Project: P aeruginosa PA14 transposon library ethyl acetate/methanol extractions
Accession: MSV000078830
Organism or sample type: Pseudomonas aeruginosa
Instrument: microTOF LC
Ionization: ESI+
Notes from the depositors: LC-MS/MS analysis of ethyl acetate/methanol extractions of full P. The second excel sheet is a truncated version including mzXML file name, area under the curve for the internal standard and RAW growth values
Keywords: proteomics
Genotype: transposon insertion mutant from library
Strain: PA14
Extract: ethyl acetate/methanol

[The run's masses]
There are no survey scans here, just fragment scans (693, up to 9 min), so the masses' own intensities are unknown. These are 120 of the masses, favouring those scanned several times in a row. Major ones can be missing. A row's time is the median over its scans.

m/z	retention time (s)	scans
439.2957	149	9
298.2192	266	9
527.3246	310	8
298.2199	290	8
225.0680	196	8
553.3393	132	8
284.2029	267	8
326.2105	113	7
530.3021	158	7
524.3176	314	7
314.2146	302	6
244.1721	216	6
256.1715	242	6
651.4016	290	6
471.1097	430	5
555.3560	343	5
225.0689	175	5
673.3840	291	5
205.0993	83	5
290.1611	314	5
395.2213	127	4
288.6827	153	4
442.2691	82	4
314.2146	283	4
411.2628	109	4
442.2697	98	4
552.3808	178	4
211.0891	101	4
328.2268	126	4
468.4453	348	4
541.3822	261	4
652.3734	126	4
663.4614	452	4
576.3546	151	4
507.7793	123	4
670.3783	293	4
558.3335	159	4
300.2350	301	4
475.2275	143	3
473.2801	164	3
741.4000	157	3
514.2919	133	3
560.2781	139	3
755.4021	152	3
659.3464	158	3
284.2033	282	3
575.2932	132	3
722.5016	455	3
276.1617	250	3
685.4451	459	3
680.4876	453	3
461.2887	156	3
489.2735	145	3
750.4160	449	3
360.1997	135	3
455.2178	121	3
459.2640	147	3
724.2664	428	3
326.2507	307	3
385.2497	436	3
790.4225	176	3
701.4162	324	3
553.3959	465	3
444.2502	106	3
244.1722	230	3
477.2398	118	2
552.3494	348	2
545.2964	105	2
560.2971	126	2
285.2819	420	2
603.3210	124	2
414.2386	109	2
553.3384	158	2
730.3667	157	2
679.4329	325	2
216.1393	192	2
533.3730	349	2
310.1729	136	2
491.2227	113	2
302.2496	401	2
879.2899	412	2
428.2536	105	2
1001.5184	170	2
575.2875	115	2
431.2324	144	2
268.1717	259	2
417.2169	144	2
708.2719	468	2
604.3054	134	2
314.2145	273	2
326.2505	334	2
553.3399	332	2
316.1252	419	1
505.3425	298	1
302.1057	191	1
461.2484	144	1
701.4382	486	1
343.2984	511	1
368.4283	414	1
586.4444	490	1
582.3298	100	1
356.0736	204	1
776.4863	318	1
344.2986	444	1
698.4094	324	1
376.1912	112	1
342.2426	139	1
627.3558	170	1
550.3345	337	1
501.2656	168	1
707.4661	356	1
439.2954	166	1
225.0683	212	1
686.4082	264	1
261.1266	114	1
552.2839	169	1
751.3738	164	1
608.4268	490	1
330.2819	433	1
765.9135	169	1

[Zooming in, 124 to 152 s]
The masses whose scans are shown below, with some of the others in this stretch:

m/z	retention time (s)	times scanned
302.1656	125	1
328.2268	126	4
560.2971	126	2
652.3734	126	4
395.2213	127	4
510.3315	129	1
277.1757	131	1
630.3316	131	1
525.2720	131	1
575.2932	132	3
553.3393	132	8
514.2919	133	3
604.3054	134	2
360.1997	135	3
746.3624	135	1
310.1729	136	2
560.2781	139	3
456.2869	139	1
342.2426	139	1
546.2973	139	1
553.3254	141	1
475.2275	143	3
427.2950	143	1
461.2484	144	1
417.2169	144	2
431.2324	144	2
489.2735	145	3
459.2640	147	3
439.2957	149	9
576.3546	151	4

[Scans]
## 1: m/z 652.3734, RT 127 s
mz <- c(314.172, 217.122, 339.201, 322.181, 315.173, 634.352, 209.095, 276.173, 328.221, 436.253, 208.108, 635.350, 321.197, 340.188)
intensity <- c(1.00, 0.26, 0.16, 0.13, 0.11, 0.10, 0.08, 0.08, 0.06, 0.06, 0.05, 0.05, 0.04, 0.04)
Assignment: Likely formula C30H49N7O9 ([M+H]+, ion C30H50N7O9+).
Possible structures for C30H49N7O9 [M+H]+ (probability):
  0.13 CC(C)CC(NC(=O)C1CCCN1C(=O)C(N)CCC(N)=O)C(=O)N1CCCC1C(=O)N1CCCC1C(=O)NC(C(=O)O)C(C)O (in silico)
  0.87 something else

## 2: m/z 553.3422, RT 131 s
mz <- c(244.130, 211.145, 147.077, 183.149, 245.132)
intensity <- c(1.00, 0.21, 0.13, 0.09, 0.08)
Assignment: Tentatively CC(C)CC(N)C(=O)N1CCCC1C(=O)NC(C(=O)N1CCCC1C(=O)NC(CCC(N)=O)C(=O)O)C(C)C or a related isomer (C26H44N6O7, [M+H]+).

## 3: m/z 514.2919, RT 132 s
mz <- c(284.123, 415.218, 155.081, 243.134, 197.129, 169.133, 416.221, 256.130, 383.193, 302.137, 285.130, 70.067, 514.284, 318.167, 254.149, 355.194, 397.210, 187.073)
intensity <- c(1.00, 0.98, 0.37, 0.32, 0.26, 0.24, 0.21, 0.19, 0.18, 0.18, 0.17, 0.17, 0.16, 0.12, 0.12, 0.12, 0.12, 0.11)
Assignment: Likely formula C23H39N5O8 ([M+H]+, ion C23H40N5O8+). This scan alone may not settle the call.

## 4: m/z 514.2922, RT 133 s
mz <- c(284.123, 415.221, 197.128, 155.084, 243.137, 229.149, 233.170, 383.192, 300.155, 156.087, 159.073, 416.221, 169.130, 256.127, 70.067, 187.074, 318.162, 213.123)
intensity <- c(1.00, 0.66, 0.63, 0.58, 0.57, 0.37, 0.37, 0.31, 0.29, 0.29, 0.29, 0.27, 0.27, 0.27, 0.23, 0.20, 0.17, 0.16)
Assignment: Likely formula C23H39N5O8 ([M+H]+, ion C23H40N5O8+). This scan alone may not settle the call.

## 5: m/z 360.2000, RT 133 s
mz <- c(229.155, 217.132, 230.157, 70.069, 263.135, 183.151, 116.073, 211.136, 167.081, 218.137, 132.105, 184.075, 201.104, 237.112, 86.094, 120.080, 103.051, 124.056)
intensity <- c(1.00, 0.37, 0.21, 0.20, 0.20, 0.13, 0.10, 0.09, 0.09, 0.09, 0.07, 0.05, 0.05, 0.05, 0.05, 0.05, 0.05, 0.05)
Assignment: Ion formula probably C16H30N3O4S+. This scan alone may not settle the call.
Possible structures for C16H29N3O4S [M+H]+ (probability):
  0.17 Met-Pro-Ile, CCC(C)C(NC(=O)C1CCCN1C(=O)C(N)CCSC)C(=O)O
  0.07 CSCCC(N)C(=O)N1CCC(C(=O)NC(C(=O)O)C(C)C)CC1
  0.05 Met-Pro-Leu, CSCCC(N)C(=O)N1CCCC1C(=O)NC(CC(C)C)C(=O)O
  0.04 Met-Ile-Pro, CCC(C)C(NC(=O)C(N)CCSC)C(=O)N1CCCC1C(=O)O
  0.67 something else

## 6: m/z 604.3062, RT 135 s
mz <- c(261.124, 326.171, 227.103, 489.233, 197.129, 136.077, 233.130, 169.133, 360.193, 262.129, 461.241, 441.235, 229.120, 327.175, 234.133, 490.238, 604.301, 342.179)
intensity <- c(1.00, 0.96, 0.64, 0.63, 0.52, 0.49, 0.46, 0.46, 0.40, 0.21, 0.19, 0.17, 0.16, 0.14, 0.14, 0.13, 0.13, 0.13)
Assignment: [M+H]+ of C29H41N5O9; probably beta-casochemotide-1, CC(C)C(NC(=O)C1CCCN1C(=O)C(N)Cc1ccc(O)cc1)C(=O)NC(CCC(=O)O)C(=O)N1CCCC1C(=O)O or a near isomer.

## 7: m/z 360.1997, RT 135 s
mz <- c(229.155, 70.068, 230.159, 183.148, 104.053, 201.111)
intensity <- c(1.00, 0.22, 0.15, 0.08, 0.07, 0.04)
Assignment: Ion formula probably C16H30N3O4S+. This scan alone may not settle the call.
Possible structures for C16H29N3O4S [M+H]+ (probability):
  0.21 Met-Pro-Ile, CCC(C)C(NC(=O)C1CCCN1C(=O)C(N)CCSC)C(=O)O
  0.05 Met-Pro-Leu, CSCCC(N)C(=O)N1CCCC1C(=O)NC(CC(C)C)C(=O)O
  0.03 CSCCC(N)C(=O)N1CCC(C(=O)NC(C(=O)O)C(C)C)CC1
  0.71 something else

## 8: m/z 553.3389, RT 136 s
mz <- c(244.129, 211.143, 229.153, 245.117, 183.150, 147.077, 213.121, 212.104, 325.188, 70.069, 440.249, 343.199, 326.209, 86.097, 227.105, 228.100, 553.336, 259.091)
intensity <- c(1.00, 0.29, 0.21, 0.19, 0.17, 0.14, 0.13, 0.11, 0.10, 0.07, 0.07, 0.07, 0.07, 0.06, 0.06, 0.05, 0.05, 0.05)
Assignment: Likely formula C26H44N6O7 ([M+H]+, ion C26H45N6O7+).
Possible structures for C26H44N6O7 [M+H]+ (probability):
  0.49 CC(C)CC(N)C(=O)N1CCCC1C(=O)NC(C(=O)N1CCCC1C(=O)NC(CCC(N)=O)C(=O)O)C(C)C
  0.04 CCC(C)C(N)C(=O)N1CCCC1C(=O)NC(C(=O)N1CCCC1C(=O)NC(CCC(N)=O)C(=O)O)C(C)C (in silico)
  0.47 something else

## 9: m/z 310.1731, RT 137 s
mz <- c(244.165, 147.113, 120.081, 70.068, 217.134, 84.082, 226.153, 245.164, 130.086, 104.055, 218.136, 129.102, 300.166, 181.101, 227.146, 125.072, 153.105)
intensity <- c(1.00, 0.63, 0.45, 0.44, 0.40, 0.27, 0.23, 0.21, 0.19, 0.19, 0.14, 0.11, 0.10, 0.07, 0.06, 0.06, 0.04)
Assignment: Ion formula probably C19H21FN3+. This scan alone may not settle the call. Much of the strong signal is not assigned to this ion.

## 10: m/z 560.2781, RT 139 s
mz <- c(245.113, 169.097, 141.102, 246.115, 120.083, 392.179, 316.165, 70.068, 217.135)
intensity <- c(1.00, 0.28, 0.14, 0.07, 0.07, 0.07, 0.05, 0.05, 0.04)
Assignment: [M+H]+ of C27H37N5O8; probably CC(N)C(=O)N1CCCC1C(=O)NC(Cc1ccccc1)C(=O)N1CCCC1C(=O)NC(CCC(=O)O)C(=O)O or a near isomer. Likely class: Polypeptides.

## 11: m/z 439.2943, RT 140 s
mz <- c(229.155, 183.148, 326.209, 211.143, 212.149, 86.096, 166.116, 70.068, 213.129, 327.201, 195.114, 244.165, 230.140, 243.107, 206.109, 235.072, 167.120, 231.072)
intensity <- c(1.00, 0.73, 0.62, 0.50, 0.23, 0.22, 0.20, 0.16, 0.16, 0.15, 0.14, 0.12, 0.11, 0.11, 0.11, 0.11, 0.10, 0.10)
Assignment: Ion formula probably C22H39N4O5+.
Possible structures for C22H38N4O5 [M+H]+ (probability):
  0.06 CC(C)CC(N)C(=O)N1CCCC1C(=O)N1CCCC1C(=O)NC(CC(C)C)C(=O)O
  0.05 CCC(C)C(N)C(=O)N1CCCC1C(=O)N1CCCC1C(=O)NC(C(=O)O)C(C)CC (in silico)
  0.03 CCC(C)C(NC(=O)C1CCCN1C(=O)C1CCCN1C(=O)C(N)CC(C)C)C(=O)O (in silico)
  0.86 something else

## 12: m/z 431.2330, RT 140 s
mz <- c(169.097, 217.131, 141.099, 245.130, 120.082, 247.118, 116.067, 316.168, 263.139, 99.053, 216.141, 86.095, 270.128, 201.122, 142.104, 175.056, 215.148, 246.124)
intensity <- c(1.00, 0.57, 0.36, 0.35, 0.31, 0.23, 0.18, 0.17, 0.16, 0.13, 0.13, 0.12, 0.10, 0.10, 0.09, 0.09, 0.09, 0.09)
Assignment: Likely formula C22H30N4O5 ([M+H]+, ion C22H31N4O5+). This scan alone may not settle the call.
Possible structures for C22H30N4O5 [M+H]+ (probability):
  0.17 CC(N)C(=O)N1CCCC1C(=O)NC(Cc1ccccc1)C(=O)N1CCCC1C(=O)O (in silico)
  0.83 something else

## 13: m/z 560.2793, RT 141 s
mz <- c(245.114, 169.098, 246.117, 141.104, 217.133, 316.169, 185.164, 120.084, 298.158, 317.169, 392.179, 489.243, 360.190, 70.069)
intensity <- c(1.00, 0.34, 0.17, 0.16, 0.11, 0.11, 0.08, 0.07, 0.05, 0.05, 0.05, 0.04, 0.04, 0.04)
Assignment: [M+H]+ of C27H37N5O8; probably CC(N)C(=O)N1CCCC1C(=O)NC(Cc1ccccc1)C(=O)N1CCCC1C(=O)NC(CCC(=O)O)C(=O)O or a near isomer.

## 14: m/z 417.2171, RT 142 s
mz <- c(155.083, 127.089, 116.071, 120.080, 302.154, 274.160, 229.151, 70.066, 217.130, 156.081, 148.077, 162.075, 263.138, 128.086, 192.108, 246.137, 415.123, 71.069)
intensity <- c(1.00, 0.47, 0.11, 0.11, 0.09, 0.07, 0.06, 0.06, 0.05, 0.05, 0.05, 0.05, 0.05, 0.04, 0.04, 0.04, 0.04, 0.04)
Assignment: Ion formula probably C21H29N4O5+.
Possible structures for C21H28N4O5 [M+H]+ (probability):
  0.14 NC(Cc1ccccc1)C(=O)N1CCCC1C(=O)NCC(=O)N1CCCC1C(=O)O
  0.05 NCC(=O)N1CCCC1C(=O)NC(Cc1ccccc1)C(=O)N1CCCC1C(=O)O (in silico)
  0.81 something else

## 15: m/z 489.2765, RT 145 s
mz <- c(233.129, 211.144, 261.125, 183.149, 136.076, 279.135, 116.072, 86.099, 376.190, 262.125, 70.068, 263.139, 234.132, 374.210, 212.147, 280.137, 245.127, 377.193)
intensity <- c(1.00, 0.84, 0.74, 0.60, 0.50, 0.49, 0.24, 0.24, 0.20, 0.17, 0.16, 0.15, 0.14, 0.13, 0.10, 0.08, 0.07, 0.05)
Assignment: Ion formula probably C25H37N4O6+. This scan alone may not settle the call.
Possible structures for C25H36N4O6 [M+H]+ (probability):
  0.21 CC(C)CC(N)C(=O)N1CCCC1C(=O)NC(Cc1ccc(O)cc1)C(=O)N1CCCC1C(=O)O
  0.03 CCC(C)C(N)C(=O)N1CCCC1C(=O)NC(Cc1ccc(O)cc1)C(=O)N1CCCC1C(=O)O (in silico)
  0.76 something else

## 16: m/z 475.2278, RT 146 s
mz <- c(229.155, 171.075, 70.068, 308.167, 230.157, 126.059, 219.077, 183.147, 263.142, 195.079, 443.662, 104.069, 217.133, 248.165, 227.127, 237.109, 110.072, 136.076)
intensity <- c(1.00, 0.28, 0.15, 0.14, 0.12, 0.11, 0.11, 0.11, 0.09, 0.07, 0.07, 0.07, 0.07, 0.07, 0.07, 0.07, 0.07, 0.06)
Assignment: Likely formula C20H34N4O7S ([M+H]+, ion C20H35N4O7S+). This scan alone may not settle the call.

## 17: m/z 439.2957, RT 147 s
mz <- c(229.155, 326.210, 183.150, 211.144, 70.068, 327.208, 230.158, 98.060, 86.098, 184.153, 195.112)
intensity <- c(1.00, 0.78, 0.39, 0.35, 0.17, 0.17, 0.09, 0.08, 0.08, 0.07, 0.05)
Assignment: Ion formula probably C22H39N4O5+. This scan alone may not settle the call.

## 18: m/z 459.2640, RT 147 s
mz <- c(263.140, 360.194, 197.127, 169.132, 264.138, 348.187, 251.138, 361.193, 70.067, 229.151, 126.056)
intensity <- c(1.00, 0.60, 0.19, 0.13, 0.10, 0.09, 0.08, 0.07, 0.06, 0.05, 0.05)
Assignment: Ion formula probably C24H35N4O5+. This scan alone may not settle the call.
Possible structures for C24H34N4O5 [M+H]+ (probability):
  0.08 CC(C)C(N)C(=O)N1CCCC1C(=O)N1CCCC1C(=O)NC(Cc1ccccc1)C(=O)O (in silico)
  0.03 CC(C)C(NC(=O)C1CCCN1)C(=O)N1CCCC1C(=O)NC(Cc1ccccc1)C(=O)O (in silico)
  0.03 CC(C)C(N)C(=O)N1CCCC1C(=O)NC(Cc1ccccc1)C(=O)N1CCCC1C(=O)O (in silico)
  0.86 something else

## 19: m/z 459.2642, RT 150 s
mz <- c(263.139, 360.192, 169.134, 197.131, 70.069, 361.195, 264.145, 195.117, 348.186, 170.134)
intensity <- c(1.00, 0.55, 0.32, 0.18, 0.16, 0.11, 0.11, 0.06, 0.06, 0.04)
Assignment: Ion formula probably C24H35N4O5+. This scan alone may not settle the call.
Possible structures for C24H34N4O5 [M+H]+ (probability):
  0.07 CC(C)C(N)C(=O)N1CCCC1C(=O)N1CCCC1C(=O)NC(Cc1ccccc1)C(=O)O (in silico)
  0.04 CC(C)C(NC(=O)C1CCCN1)C(=O)N1CCCC1C(=O)NC(Cc1ccccc1)C(=O)O (in silico)
  0.89 something else

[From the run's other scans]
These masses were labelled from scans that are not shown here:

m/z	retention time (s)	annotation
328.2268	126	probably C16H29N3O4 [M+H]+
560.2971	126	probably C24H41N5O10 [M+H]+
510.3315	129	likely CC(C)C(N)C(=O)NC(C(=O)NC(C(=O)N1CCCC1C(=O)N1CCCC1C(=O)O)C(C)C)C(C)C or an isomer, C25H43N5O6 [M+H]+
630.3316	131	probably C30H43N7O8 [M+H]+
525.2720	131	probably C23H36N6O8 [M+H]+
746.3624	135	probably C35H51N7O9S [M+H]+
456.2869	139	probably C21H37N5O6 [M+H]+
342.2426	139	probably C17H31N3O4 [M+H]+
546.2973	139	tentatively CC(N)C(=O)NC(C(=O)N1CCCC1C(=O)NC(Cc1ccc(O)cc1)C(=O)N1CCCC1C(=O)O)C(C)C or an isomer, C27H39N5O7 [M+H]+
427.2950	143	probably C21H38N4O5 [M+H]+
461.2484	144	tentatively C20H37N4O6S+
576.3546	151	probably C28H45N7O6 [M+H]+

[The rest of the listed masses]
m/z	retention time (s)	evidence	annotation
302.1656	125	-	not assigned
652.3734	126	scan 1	probably C30H49N7O9 [M+H]+
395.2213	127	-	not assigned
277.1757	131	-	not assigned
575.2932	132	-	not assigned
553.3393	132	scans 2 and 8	tentatively CC(C)CC(N)C(=O)N1CCCC1C(=O)NC(C(=O)N1CCCC1C(=O)NC(CCC(N)=O)C(=O)O)C(C)C or an isomer, C26H44N6O7 [M+H]+
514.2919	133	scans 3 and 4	probably C23H39N5O8 [M+H]+
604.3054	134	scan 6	likely beta-casochemotide-1 or an isomer, C29H41N5O9 [M+H]+
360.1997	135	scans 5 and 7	tentatively C16H30N3O4S+
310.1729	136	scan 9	tentatively C19H21FN3+ (the spectrum may be mixed)
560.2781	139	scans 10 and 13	likely CC(N)C(=O)N1CCCC1C(=O)NC(Cc1ccccc1)C(=O)N1CCCC1C(=O)NC(CCC(=O)O)C(=O)O or an isomer, C27H37N5O8 [M+H]+
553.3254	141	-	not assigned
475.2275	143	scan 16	probably C20H34N4O7S [M+H]+
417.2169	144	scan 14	tentatively C21H29N4O5+
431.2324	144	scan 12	probably C22H30N4O5 [M+H]+
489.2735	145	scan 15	tentatively C25H37N4O6+
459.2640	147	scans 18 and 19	tentatively C24H35N4O5+
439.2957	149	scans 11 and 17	tentatively C22H39N4O5+